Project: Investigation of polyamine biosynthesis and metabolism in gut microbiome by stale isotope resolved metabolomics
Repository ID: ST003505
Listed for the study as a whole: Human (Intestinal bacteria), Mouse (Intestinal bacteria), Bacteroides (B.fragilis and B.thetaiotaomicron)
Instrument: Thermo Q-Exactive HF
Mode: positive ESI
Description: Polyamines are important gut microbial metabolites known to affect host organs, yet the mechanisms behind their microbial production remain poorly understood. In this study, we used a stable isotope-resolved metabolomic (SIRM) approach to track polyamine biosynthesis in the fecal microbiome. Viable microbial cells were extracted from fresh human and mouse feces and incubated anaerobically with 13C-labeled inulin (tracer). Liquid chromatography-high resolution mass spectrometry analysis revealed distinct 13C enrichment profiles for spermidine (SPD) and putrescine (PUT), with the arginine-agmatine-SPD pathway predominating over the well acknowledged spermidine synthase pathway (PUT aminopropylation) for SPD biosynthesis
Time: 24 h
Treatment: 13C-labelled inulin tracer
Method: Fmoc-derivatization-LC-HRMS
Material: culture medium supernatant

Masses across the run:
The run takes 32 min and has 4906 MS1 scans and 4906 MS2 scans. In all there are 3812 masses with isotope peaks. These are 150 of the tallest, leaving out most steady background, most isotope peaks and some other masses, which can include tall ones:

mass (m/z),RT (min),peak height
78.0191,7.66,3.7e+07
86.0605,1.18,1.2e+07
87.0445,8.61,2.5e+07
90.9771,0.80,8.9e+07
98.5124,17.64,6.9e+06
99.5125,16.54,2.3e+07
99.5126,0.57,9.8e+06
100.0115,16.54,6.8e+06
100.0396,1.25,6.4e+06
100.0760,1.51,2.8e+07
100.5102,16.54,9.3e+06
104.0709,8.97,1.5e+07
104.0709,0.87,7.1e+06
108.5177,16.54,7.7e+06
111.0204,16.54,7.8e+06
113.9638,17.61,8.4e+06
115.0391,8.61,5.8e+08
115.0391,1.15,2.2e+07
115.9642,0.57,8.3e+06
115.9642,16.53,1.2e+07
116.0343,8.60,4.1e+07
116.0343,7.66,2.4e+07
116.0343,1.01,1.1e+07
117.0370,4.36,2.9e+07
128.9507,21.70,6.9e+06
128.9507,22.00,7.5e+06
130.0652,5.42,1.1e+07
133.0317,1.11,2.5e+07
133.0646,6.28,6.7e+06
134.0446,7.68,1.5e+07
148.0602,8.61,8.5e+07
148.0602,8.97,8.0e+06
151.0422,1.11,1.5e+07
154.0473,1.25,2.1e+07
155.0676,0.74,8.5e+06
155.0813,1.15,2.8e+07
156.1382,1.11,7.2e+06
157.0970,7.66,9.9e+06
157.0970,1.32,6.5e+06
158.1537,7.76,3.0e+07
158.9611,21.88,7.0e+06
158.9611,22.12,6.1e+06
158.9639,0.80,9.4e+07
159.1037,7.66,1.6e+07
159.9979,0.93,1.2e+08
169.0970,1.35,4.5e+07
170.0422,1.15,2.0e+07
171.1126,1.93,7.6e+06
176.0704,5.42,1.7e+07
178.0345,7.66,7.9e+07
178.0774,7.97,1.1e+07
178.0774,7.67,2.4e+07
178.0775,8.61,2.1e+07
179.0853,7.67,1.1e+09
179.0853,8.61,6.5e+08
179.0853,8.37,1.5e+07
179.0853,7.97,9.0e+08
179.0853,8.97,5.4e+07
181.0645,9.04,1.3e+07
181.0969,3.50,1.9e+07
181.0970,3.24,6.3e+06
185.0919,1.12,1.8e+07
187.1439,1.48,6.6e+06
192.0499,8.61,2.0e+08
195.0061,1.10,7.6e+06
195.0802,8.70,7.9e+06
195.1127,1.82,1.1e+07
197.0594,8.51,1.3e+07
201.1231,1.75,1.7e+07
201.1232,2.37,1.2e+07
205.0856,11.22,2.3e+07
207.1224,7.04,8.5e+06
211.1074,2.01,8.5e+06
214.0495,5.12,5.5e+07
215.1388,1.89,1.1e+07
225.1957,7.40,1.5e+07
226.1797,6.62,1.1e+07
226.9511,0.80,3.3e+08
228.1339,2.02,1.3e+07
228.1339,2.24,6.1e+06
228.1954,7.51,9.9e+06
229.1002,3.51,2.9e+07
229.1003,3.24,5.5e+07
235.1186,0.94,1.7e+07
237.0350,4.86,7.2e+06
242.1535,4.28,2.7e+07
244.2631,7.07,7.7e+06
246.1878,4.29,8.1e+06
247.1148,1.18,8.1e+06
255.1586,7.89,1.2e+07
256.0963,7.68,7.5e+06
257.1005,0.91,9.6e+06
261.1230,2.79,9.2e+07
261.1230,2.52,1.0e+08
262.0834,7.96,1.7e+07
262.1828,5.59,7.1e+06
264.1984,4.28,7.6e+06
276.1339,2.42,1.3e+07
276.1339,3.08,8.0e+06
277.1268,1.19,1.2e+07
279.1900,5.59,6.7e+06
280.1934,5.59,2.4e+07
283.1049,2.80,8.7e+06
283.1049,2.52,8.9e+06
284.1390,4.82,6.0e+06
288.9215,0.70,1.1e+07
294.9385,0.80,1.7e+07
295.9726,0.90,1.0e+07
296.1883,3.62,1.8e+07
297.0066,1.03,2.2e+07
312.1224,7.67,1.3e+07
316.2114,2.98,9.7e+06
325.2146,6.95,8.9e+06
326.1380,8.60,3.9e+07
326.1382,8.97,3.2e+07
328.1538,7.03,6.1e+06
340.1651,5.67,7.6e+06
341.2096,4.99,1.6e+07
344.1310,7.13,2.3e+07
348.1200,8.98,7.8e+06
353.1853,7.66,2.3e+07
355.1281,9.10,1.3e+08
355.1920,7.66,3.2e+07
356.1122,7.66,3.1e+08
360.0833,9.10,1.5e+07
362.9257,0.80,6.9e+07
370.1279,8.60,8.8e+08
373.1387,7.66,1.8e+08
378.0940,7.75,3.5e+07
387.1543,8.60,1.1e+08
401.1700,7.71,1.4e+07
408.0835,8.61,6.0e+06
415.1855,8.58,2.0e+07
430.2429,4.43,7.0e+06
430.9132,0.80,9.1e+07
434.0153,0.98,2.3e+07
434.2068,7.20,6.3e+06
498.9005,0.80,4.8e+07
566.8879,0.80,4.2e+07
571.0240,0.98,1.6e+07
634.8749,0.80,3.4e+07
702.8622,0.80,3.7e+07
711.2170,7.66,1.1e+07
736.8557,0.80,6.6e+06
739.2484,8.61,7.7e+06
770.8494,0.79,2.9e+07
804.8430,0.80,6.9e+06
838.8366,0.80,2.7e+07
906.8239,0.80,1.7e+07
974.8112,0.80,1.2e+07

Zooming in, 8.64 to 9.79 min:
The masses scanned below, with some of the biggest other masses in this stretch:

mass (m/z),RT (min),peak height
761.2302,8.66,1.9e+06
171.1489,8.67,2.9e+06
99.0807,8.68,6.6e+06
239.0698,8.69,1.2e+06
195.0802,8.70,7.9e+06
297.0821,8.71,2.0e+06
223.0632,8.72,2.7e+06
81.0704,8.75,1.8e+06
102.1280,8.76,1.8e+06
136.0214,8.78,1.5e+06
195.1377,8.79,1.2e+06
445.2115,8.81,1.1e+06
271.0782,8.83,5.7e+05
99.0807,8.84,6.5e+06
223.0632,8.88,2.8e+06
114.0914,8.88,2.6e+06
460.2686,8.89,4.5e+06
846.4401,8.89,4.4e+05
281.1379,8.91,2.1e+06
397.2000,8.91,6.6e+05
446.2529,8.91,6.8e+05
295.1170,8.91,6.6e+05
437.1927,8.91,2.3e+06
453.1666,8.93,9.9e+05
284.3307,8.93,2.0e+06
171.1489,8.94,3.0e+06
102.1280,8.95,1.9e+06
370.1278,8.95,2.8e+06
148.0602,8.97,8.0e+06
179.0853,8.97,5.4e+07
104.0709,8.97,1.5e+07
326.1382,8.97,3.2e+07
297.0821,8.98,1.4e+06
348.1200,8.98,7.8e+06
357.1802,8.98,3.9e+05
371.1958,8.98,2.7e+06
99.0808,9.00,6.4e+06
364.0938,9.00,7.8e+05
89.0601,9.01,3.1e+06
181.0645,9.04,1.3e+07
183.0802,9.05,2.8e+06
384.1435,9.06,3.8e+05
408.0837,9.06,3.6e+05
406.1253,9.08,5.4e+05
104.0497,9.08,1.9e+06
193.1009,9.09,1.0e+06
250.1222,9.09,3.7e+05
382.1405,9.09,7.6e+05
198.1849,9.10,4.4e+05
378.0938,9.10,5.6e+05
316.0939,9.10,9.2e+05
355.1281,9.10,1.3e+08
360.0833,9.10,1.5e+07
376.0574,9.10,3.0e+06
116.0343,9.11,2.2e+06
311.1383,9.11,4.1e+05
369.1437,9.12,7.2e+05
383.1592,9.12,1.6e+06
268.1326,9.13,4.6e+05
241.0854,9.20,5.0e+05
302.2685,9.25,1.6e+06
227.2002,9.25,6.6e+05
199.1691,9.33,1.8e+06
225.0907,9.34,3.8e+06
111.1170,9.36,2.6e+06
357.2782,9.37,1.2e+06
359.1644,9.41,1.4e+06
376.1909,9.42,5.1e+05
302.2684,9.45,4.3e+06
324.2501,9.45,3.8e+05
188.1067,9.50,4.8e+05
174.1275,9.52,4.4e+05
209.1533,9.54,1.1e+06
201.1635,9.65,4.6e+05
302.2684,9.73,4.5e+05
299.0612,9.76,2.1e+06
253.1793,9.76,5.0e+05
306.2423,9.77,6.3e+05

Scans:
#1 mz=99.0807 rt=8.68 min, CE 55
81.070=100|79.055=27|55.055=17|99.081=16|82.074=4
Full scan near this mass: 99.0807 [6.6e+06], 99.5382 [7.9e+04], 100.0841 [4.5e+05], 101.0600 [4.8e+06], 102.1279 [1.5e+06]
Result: Likely formula C6H10O ([M+H]+, ion C6H11O+).
Structure candidates for C6H10O [M+H]+, most likely first:
  Cyclohexanone, O=C1CCCCC1 (0.25)
  3-methylcyclopentanone, CC1CCC(=O)C1 (0.08)
  4-hexen-3-one, CC=CC(=O)CC (0.07)
  other (0.60)
Peak assignments:
  55.055 C4H7+ (loss of C2H4O)
  81.070 C6H9+ (loss of H2O)
  99.081 C6H11O+ (precursor)

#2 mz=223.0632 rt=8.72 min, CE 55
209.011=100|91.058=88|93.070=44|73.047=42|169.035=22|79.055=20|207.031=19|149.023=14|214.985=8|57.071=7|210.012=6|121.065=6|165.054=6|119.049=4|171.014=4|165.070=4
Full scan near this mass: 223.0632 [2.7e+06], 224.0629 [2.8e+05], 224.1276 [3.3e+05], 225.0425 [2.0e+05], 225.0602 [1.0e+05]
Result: Fragments with one fitting formula: 121.065 C8H9O+, 93.070 C7H9+, 79.055 C6H7+. No formula scored well. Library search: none.

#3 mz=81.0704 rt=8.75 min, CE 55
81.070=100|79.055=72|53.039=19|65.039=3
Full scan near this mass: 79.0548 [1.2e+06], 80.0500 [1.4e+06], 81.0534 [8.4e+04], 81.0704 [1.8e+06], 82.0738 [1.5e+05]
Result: Precursor loses C2H4 to 53.039. Fragments with one fitting formula: 79.055 C6H7+. No formula scored well. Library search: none.

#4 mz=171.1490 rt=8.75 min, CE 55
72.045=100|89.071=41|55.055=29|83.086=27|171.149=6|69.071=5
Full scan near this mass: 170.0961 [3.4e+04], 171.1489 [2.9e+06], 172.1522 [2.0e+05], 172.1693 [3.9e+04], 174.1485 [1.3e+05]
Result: Likely formula C9H18N2O ([M+H]+, ion C9H19N2O+).
Structure candidates for C9H18N2O [M+H]+, most likely first:
  3-Cyclohexyl-1,1-dimethylurea, CN(C)C(=O)NC1CCCCC1 (0.28)
  other (0.72)
Peak assignments:
  55.055 C4H7+
  69.071 C5H9+
  72.045 C3H6NO+ (loss of C6H13N)
  83.086 C6H11+ (loss of C3H8N2O)
  89.071 C3H9N2O+ (loss of C6H10)
  171.149 C9H19N2O+ (precursor)

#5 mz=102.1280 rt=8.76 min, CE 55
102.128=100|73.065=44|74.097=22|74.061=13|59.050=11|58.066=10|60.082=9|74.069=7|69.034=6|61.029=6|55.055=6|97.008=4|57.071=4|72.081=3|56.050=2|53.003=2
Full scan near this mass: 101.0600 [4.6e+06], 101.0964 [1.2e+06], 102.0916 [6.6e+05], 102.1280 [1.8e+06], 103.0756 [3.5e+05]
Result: Best ion formula, uncertain: C6H16N+.

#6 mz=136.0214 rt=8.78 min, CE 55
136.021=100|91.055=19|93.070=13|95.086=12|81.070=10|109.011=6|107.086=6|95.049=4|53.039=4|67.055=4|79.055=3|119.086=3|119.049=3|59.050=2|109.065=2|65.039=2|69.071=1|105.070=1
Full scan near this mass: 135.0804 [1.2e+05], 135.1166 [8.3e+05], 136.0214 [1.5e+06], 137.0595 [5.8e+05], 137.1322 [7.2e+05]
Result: Best ion formula, uncertain: C7H6NS+.

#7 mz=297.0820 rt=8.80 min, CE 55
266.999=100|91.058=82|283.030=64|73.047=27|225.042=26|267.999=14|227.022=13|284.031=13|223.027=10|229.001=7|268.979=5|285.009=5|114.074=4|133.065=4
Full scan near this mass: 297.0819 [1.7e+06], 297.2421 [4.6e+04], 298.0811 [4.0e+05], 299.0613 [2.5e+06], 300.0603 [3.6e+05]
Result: Reads as siloxane background ion.

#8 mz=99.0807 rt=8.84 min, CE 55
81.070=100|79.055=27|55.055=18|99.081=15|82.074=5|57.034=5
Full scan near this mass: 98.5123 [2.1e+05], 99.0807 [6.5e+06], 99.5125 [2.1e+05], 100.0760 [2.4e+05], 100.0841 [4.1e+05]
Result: Likely formula C6H10O ([M+H]+, ion C6H11O+).
Structure candidates for C6H10O [M+H]+, most likely first:
  Cyclohexanone, O=C1CCCCC1 (0.25)
  3-methylcyclopentanone, CC1CCC(=O)C1 (0.08)
  4-hexen-3-one, CC=CC(=O)CC (0.07)
  other (0.60)
Peak assignments:
  55.055 C4H7+ (loss of C2H4O)
  57.034 C3H5O+ (loss of C3H6)
  81.070 C6H9+ (loss of H2O)
  99.081 C6H11O+ (precursor)

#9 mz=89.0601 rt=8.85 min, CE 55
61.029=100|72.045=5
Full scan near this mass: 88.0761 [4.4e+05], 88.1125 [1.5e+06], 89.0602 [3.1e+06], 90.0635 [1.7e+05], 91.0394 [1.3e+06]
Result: Likely formula C4H8O2 ([M+H]+, ion C4H9O2+).
Structure candidates for C4H8O2 [M+H]+, most likely first:
  Ethyl acetate, CCOC(C)=O (0.41)
  2-methoxy-3-methyloxirane, COC1OC1C (0.05)
  2-methyloxetan-2-ol, CC1(O)CCO1 (0.04)
  other (0.50)
Peak assignments:
  61.029 C2H5O2+ (loss of C2H4)

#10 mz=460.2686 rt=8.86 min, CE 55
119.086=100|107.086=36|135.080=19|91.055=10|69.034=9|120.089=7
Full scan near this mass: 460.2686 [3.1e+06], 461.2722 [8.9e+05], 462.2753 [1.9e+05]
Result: Formula candidates: C26H38NO6+ 0.90. Assuming C26H38NO6+: assigned ions: 135.080 C9H11O+, 119.086 C9H11+, 107.086 C8H11+, 91.055 C7H7+, 69.034 C4H5O+. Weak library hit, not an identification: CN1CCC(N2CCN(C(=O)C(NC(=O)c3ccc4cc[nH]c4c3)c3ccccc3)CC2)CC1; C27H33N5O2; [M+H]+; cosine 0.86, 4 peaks.

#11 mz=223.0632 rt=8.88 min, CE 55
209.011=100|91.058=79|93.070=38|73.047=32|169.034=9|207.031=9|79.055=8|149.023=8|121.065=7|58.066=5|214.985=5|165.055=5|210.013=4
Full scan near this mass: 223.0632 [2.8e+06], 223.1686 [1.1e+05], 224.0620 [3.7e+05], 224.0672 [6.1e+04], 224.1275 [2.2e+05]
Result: Fragments with one fitting formula: 93.070 C7H9+, 79.055 C6H7+. No formula scored well. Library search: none.

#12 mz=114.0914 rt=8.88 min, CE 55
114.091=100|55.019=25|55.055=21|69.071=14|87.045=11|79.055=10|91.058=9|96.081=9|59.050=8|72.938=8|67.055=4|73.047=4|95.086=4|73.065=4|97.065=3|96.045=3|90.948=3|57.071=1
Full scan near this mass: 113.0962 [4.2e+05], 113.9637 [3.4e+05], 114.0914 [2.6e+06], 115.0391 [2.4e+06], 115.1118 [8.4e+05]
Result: Likely formula C6H11NO ([M+H]+, ion C6H12NO+).
Structure candidates, most likely first:
  Caprolactam, OC1=NCCCCC1 as [M+H]+ (0.07)
  Aminocaproic acid, NCCCCCC(=O)O as [M+H-H2O]+ (0.05)
  other (0.88)
Peak assignments:
  55.019 C3H3O+ (loss of C3H9N)
  55.055 C4H7+ (loss of C2H5NO)
  57.071 C4H9+ (loss of C2H3NO)
  59.050 C3H7O+ (loss of C3H5N)
  67.055 C5H7+ (loss of CH5NO)
  69.071 C5H9+ (loss of CH3NO)
  73.065 C4H9O+ (loss of C2H3N)
  79.055 C6H7+ (loss of H2O + NH3)
  96.081 C6H10N+ (loss of H2O)
  97.065 C6H9O+ (loss of NH3)
  114.091 C6H12NO+ (precursor)

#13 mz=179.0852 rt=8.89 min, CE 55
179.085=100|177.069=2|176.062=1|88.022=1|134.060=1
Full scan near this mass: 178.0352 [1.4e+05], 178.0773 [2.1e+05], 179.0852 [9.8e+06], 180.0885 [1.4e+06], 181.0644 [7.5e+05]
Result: The ion is C14H11+.

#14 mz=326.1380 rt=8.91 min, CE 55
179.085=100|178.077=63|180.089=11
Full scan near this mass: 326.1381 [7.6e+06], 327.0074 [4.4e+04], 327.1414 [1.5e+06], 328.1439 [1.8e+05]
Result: Best ion formula, uncertain: C19H20NO4+. Class: Fluorenes.
Peak assignments:
  178.077 C14H10+•
  179.085 C14H11+

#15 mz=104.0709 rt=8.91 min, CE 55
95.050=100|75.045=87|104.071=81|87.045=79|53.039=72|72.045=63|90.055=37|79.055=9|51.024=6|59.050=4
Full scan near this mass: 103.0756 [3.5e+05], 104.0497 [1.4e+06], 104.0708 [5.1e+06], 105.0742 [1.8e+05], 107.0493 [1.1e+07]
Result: Likely formula C4H9NO2 ([M+H]+, ion C4H10NO2+). Class: Carboxylic acids and derivatives.
Peak assignments:
  51.024 C4H3+ (loss of 2 H2O + NH3)
  59.050 C3H7O+ (loss of CH3NO)
  72.045 C3H6NO+ (loss of CH4O)
  75.045 C3H7O2+ (loss of CH3N)
  87.045 C4H7O2+ (loss of NH3)
  90.055 C3H8NO2+ (loss of CH2)
  104.071 C4H10NO2+ (precursor)

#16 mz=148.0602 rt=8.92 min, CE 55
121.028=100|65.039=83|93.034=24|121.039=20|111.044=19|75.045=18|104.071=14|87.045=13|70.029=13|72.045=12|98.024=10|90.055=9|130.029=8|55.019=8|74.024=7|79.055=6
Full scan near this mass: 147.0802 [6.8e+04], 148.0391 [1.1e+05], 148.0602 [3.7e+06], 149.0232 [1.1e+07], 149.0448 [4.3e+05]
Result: Likely formula C5H9NO4 ([M+H]+, ion C5H10NO4+). Much of the strong signal is not assigned to this ion.

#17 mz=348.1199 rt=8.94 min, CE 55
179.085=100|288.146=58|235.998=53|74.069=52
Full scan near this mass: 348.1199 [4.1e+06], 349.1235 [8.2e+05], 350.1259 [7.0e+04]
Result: Appears at about the same time as scan 14, and together they fit one molecule, C19H19NO4, as [M+H]+ there and [M+Na]+ here. That would make the ion C19H19NNaO4+.

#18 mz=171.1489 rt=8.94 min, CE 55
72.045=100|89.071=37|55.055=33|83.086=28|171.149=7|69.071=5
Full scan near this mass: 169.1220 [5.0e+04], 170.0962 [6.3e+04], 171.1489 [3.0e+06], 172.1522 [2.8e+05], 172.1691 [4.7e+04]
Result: Likely formula C9H18N2O ([M+H]+, ion C9H19N2O+).
Structure candidates for C9H18N2O [M+H]+, most likely first:
  3-Cyclohexyl-1,1-dimethylurea, CN(C)C(=O)NC1CCCCC1 (0.27)
  other (0.73)
Peak assignments:
  55.055 C4H7+
  69.071 C5H9+
  72.045 C3H6NO+ (loss of C6H13N)
  83.086 C6H11+ (loss of C3H8N2O)
  89.071 C3H9N2O+ (loss of C6H10)
  171.149 C9H19N2O+ (precursor)

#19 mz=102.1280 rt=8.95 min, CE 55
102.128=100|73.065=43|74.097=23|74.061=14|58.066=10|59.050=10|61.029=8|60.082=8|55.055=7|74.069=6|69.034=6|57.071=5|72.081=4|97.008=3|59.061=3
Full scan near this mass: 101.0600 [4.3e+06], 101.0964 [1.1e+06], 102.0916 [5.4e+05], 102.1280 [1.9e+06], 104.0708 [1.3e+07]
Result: Best ion formula, uncertain: C6H16N+.

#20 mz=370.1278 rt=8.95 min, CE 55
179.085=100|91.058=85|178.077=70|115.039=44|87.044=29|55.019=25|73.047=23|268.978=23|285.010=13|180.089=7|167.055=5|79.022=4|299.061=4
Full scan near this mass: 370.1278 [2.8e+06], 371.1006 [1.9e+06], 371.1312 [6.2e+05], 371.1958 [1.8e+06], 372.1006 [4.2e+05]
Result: Best ion formula, uncertain: C20H20NO6+. This ion alone may not settle the call.
Peak assignments:
  55.019 C3H3O+
  87.044 C4H7O2+
  115.039 C5H7O3+
  167.055 C5H11O6+
  178.077 C14H10+•
  179.085 C14H11+

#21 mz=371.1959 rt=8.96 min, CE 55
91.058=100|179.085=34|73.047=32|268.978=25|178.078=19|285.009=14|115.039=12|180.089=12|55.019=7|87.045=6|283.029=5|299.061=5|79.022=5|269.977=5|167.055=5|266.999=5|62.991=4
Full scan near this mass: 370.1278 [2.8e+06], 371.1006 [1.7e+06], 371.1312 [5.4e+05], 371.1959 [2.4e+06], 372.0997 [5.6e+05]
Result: The ion is C21H27N2O4+. Much of the strong signal is not assigned to this ion.

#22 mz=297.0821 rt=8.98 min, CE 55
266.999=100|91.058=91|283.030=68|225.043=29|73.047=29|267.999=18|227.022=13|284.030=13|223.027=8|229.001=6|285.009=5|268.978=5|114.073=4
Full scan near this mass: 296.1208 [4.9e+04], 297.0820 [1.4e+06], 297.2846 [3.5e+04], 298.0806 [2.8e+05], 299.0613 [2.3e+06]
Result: Reads as siloxane background ion.

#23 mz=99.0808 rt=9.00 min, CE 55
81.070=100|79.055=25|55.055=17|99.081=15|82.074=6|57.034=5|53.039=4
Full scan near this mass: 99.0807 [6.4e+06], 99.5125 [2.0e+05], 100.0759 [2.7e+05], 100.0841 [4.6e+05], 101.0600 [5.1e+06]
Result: Likely formula C6H10O ([M+H]+, ion C6H11O+).
Structure candidates for C6H10O [M+H]+, most likely first:
  Cyclohexanone, O=C1CCCCC1 (0.25)
  3-methylcyclopentanone, CC1CCC(=O)C1 (0.08)
  4-hexen-3-one, CC=CC(=O)CC (0.07)
  other (0.60)
Peak assignments:
  53.039 C4H5+ (loss of C2H6O)
  55.055 C4H7+ (loss of C2H4O)
  57.034 C3H5O+ (loss of C3H6)
  81.070 C6H9+ (loss of H2O)
  99.081 C6H11O+ (precursor)

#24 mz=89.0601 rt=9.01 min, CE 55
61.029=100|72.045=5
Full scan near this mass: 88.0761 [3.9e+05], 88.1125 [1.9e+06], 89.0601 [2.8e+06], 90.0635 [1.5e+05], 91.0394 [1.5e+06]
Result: Likely formula C4H8O2 ([M+H]+, ion C4H9O2+).
Structure candidates for C4H8O2 [M+H]+, most likely first:
  Ethyl acetate, CCOC(C)=O (0.41)
  2-methoxy-3-methyloxirane, COC1OC1C (0.05)
  2-methyloxetan-2-ol, CC1(O)CCO1 (0.04)
  other (0.50)
Peak assignments:
  61.029 C2H5O2+ (loss of C2H4)

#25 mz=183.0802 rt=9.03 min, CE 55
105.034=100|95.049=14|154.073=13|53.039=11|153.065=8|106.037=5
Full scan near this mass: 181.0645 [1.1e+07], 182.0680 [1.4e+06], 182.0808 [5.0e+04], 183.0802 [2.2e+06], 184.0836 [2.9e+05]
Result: [M+H]+ of C13H10O, probably Benzophenone, O=C(c1ccccc1)c1ccccc1. Class: Benzene and substituted derivatives.
Structure candidates for C13H10O [M+H]+, most likely first:
  Benzophenone, O=C(c1ccccc1)c1ccccc1 (0.86)
  other (0.14)
Peak assignments:
  53.039 C4H5+
  95.049 C6H7O+ (loss of C7H4)
  105.034 C7H5O+ benzoyl

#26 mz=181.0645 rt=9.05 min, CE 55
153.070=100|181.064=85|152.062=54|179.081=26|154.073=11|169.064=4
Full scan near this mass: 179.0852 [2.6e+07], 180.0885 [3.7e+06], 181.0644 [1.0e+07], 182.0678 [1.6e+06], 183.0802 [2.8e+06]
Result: Likely formula C13H8O ([M+H]+, ion C13H9O+).
Structure candidates for C13H8O [M+H]+, most likely first:
  Fluorenone, O=C1c2ccccc2-c2ccccc21 (0.30)
  Phenalen-1-one, O=C1C=Cc2cccc3cccc1c23 (0.09)
  2-phenylbicyclo[4.1.0]hepta-1(6),2,4-trien-7-one, O=c1c2cccc(-c3ccccc3)c12 (0.03)
  other (0.58)
Peak assignments:
  152.062 C12H8+•
  153.070 C12H9+ (loss of CO)
  181.064 C13H9O+ (precursor)

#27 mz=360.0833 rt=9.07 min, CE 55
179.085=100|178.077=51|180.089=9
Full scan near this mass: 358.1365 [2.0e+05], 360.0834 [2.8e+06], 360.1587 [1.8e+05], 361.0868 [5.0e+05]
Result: Best ion formula, uncertain: C19H15NNaO5+. Class: Fluorenes.
Structure candidates for C19H15NO5 [M+Na]+, most likely first:
  O=C(OCC1c2ccccc2-c2ccccc21)ON1C(=O)CCC1=O (0.46)
  other (0.54)
Peak assignments:
  178.077 C14H10+•
  179.085 C14H11+

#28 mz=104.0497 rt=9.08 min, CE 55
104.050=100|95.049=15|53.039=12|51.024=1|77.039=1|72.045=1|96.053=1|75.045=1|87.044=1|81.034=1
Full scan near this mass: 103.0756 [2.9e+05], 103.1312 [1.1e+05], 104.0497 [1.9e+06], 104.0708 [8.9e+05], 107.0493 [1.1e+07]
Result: The ion is C7H6N+.

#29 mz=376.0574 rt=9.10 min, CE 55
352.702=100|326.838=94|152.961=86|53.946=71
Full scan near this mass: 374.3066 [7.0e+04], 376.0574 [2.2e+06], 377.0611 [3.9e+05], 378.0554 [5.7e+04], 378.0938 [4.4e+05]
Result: Elutes with scan 27, and the two masses fit one molecule, C19H15NO5, as [M+Na]+ there and [M+K]+ here. From this scan alone: Reads as inorganic or metal-containing ion.

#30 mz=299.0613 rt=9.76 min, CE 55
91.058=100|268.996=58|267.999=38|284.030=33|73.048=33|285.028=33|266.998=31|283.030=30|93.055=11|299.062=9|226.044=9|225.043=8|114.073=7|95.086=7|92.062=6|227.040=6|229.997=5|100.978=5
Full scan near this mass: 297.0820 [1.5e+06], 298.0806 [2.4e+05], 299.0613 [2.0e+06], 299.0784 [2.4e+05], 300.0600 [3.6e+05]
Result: Fragments with one fitting formula: 95.086 C7H11+, 93.055 C3H9O3+. No formula scored well. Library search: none.

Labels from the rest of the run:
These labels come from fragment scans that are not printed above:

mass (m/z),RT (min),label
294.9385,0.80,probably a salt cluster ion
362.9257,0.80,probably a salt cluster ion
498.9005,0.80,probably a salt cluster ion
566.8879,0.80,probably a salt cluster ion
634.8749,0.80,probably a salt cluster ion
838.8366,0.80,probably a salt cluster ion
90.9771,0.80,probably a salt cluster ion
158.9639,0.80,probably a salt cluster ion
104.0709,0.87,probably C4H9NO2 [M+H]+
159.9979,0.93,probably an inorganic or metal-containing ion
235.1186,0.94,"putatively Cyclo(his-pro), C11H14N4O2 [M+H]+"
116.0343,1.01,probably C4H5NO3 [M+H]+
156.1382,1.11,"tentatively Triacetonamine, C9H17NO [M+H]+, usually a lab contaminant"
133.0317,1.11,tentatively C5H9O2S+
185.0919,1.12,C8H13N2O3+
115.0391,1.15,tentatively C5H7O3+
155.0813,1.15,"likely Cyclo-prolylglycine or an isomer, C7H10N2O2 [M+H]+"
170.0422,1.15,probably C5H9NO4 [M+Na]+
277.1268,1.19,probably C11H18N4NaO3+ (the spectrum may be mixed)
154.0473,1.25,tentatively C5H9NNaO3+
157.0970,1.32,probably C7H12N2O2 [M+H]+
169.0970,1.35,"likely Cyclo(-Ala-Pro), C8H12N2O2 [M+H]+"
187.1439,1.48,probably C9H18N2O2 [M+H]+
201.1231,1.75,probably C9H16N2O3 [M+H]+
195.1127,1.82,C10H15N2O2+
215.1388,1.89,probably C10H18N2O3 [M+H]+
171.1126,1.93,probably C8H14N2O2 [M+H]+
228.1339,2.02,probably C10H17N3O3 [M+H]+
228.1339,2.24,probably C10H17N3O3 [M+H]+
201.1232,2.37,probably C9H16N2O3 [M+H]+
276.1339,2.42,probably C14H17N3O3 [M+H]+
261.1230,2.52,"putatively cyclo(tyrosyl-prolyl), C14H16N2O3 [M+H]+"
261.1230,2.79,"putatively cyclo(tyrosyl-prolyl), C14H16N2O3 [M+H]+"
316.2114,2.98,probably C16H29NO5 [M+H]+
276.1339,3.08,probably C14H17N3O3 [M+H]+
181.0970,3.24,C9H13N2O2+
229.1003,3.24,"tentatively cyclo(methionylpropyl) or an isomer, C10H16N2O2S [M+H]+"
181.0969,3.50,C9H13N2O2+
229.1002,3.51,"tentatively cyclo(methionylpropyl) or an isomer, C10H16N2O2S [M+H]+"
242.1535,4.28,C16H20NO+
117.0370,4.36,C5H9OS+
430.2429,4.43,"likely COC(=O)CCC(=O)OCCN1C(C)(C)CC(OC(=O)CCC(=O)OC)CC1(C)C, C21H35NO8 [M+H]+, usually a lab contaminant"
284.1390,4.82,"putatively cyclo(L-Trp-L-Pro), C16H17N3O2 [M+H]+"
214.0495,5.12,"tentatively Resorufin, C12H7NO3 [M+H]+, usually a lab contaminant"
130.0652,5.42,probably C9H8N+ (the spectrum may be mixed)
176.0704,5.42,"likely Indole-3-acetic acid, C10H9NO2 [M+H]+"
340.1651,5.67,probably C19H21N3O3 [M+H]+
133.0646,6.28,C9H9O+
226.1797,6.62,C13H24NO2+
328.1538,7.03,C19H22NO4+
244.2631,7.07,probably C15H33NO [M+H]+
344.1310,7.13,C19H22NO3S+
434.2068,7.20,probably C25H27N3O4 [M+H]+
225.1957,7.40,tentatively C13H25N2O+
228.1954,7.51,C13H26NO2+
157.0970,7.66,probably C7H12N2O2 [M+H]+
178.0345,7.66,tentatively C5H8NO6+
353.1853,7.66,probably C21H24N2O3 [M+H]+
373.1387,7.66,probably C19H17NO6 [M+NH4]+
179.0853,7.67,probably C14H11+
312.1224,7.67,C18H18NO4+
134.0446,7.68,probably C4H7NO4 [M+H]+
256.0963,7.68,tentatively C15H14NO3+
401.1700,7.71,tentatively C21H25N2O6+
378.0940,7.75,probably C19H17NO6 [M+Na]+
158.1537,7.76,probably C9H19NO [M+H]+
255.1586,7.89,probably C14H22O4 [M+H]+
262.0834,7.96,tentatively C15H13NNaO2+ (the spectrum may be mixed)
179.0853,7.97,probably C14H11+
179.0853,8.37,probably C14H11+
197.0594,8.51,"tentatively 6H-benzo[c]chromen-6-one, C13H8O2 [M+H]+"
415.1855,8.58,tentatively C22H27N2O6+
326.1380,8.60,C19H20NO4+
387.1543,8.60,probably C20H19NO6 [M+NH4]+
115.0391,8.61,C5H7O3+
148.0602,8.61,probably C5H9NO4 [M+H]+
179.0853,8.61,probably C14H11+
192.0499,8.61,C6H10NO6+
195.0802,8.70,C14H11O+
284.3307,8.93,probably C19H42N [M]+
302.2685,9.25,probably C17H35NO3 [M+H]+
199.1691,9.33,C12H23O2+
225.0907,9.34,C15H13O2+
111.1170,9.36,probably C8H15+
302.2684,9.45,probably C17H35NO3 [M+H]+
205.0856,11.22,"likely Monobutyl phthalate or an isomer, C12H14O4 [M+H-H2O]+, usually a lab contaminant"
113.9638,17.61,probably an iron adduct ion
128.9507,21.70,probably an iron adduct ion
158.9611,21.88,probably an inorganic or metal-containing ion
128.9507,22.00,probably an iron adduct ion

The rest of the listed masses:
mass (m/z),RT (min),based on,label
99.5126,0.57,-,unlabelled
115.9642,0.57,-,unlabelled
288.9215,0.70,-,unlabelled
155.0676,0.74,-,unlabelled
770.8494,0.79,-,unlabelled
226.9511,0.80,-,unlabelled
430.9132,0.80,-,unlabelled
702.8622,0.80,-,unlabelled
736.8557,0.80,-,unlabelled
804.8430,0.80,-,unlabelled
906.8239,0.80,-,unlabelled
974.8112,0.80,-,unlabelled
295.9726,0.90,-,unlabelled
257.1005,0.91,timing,probably [M+Na]+ of the molecule that gives 235.1186 (putatively Cyclo(his-pro))
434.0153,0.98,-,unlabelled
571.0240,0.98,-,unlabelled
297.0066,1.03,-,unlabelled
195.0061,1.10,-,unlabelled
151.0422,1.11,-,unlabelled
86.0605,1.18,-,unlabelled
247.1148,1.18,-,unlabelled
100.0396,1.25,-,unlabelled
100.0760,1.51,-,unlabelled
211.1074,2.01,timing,probably [M+H-NH3]+ of the molecule that gives 228.1339 (C10H17N3O3)
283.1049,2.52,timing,probably [M+Na]+ of the molecule that gives 261.1230 (putatively cyclo(tyrosyl-prolyl))
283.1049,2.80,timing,probably [M+Na]+ of the molecule that gives 261.1230 (putatively cyclo(tyrosyl-prolyl))
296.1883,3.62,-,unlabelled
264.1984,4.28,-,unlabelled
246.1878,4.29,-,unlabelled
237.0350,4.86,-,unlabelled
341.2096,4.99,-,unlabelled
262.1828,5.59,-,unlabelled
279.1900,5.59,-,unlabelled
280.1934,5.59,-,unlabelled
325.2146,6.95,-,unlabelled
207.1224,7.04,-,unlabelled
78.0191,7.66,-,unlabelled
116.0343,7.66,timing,probably [M+H-H2O]+ of the molecule that gives 134.0446 (C4H7NO4)
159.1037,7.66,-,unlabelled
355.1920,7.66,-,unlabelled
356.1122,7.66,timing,probably [M+H]+ of the molecule that gives 373.1387 (C19H17NO6)
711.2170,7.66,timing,probably [2M+H]+ of the molecule that gives 373.1387 (C19H17NO6)
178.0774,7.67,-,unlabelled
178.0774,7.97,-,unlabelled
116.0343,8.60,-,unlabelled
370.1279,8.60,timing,probably [M+H]+ of the molecule that gives 387.1543 (C20H19NO6)
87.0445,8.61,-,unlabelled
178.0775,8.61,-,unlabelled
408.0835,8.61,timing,probably [M+K]+ of the molecule that gives 387.1543 (C20H19NO6)
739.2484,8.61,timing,probably [2M+H]+ of the molecule that gives 387.1543 (C20H19NO6)
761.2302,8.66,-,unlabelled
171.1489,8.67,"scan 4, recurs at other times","probably C9H18N2O [M+H]+ (perhaps background, or a peak's tail)"
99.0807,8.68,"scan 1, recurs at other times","probably C6H10O [M+H]+ (perhaps background, or a peak's tail)"
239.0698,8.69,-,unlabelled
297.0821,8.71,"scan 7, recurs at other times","probably a siloxane background ion (perhaps background, or a peak's tail)"
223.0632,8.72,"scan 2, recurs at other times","unlabelled (perhaps background, or a peak's tail)"
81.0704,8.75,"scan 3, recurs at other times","unlabelled (perhaps background, or a peak's tail)"
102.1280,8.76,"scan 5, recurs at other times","tentatively C6H16N+ (perhaps background, or a peak's tail)"
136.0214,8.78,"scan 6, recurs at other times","tentatively C7H6NS+ (perhaps background, or a peak's tail)"
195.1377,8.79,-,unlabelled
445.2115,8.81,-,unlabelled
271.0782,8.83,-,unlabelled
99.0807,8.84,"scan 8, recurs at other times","probably C6H10O [M+H]+ (perhaps background, or a peak's tail)"
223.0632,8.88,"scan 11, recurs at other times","unlabelled (perhaps background, or a peak's tail)"
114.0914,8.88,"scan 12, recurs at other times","probably C6H11NO [M+H]+ (perhaps background, or a peak's tail)"
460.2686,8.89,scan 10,unlabelled
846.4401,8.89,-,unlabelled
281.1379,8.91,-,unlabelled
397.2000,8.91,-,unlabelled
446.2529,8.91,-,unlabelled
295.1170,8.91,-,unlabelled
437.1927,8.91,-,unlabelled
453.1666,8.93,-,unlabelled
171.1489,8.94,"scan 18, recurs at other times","probably C9H18N2O [M+H]+ (perhaps background, or a peak's tail)"
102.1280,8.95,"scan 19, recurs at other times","tentatively C6H16N+ (perhaps background, or a peak's tail)"
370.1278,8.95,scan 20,tentatively C20H20NO6+
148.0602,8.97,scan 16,probably C5H9NO4 [M+H]+ (the spectrum may be mixed)
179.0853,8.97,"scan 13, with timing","C14H11+, probably an in-source fragment of the molecule that gives 326.1382 (tentatively C19H19NO4)"
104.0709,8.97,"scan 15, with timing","C4H10NO2+, probably an in-source fragment of the molecule that gives 148.0602 (C5H9NO4)"
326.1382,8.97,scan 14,"tentatively C19H20NO4+, which with 348.1200, 364.0938 and 179.0853 fits [M+H]+ of C19H19NO4"
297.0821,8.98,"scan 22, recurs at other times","probably a siloxane background ion (perhaps background, or a peak's tail)"
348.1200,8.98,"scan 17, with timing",probably [M+Na]+ of the molecule that gives 326.1382 (tentatively C19H19NO4)
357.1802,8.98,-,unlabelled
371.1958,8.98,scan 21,probably C21H27N2O4+ (the spectrum may be mixed)
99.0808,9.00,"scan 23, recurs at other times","probably C6H10O [M+H]+ (perhaps background, or a peak's tail)"
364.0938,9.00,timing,probably [M+K]+ of the molecule that gives 326.1382 (tentatively C19H19NO4)
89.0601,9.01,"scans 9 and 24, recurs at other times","probably C4H8O2 [M+H]+ (perhaps background, or a peak's tail)"
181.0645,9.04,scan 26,probably C13H8O [M+H]+
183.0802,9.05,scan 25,"likely Benzophenone, C13H10O [M+H]+, usually a lab contaminant"
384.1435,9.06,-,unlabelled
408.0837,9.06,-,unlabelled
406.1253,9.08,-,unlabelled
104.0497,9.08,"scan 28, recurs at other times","probably C7H6N+ (perhaps background, or a peak's tail)"
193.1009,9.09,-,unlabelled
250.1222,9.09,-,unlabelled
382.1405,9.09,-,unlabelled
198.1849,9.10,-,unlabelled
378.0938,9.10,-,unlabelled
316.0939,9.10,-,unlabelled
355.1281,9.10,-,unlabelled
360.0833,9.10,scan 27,tentatively C19H15NNaO5+
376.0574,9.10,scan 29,probably an inorganic or metal-containing ion
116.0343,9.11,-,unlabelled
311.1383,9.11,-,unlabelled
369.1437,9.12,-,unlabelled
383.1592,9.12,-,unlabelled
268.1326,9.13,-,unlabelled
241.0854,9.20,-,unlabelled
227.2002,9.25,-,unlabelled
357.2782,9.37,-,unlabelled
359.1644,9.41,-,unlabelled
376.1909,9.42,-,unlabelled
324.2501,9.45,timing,probably [M+Na]+ of the molecule that gives 302.2684 (C17H35NO3)
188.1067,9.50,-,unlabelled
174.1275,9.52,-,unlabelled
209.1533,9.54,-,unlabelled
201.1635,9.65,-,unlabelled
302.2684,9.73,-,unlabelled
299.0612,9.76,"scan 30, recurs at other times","unlabelled (perhaps background, or a peak's tail)"
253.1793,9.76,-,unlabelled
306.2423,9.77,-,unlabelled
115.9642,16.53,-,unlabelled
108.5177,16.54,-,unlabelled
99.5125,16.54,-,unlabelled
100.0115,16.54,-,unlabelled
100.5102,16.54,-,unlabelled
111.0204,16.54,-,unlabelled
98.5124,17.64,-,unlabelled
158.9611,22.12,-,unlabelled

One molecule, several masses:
- At 0.94 min, 2 masses probably come from one molecule, putatively Cyclo(his-pro) (C11H14N4O2): 235.1186 [M+H]+ and 257.1005 [M+Na]+.
- At 2.02 min, 2 masses probably come from one molecule, C10H17N3O3: 228.1339 [M+H]+ and 211.1074 [M+H-NH3]+.
- At 2.52 min, 2 masses probably come from one molecule, putatively cyclo(tyrosyl-prolyl) (C14H16N2O3): 261.1230 [M+H]+ and 283.1049 [M+Na]+.
- At 2.79 min, 2 masses probably come from one molecule, putatively cyclo(tyrosyl-prolyl) (C14H16N2O3): 261.1230 [M+H]+ and 283.1049 [M+Na]+.
- At 7.66 min, 3 masses probably come from one molecule, C19H17NO6: 373.1387 [M+NH4]+, 356.1122 [M+H]+ and 711.2170 [2M+H]+.
- At 7.68 min, 2 masses probably come from one molecule, C4H7NO4: 134.0446 [M+H]+ and 116.0343 [M+H-H2O]+.
- At 8.60 min, 4 masses probably come from one molecule, C20H19NO6: 387.1543 [M+NH4]+, 370.1279 [M+H]+, 408.0835 [M+K]+ and 739.2484 [2M+H]+.
- At 8.97 min, 2 masses probably come from one molecule, C5H9NO4: 148.0602 [M+H]+ and 104.0709 fragment.
- At 8.97 min, 4 masses probably come from one molecule, C19H19NO4: 326.1382 [M+H]+, 348.1200 [M+Na]+, 364.0938 [M+K]+ and 179.0853 fragment.
- At 9.45 min, 2 masses probably come from one molecule, C17H35NO3: 302.2684 [M+H]+ and 324.2501 [M+Na]+.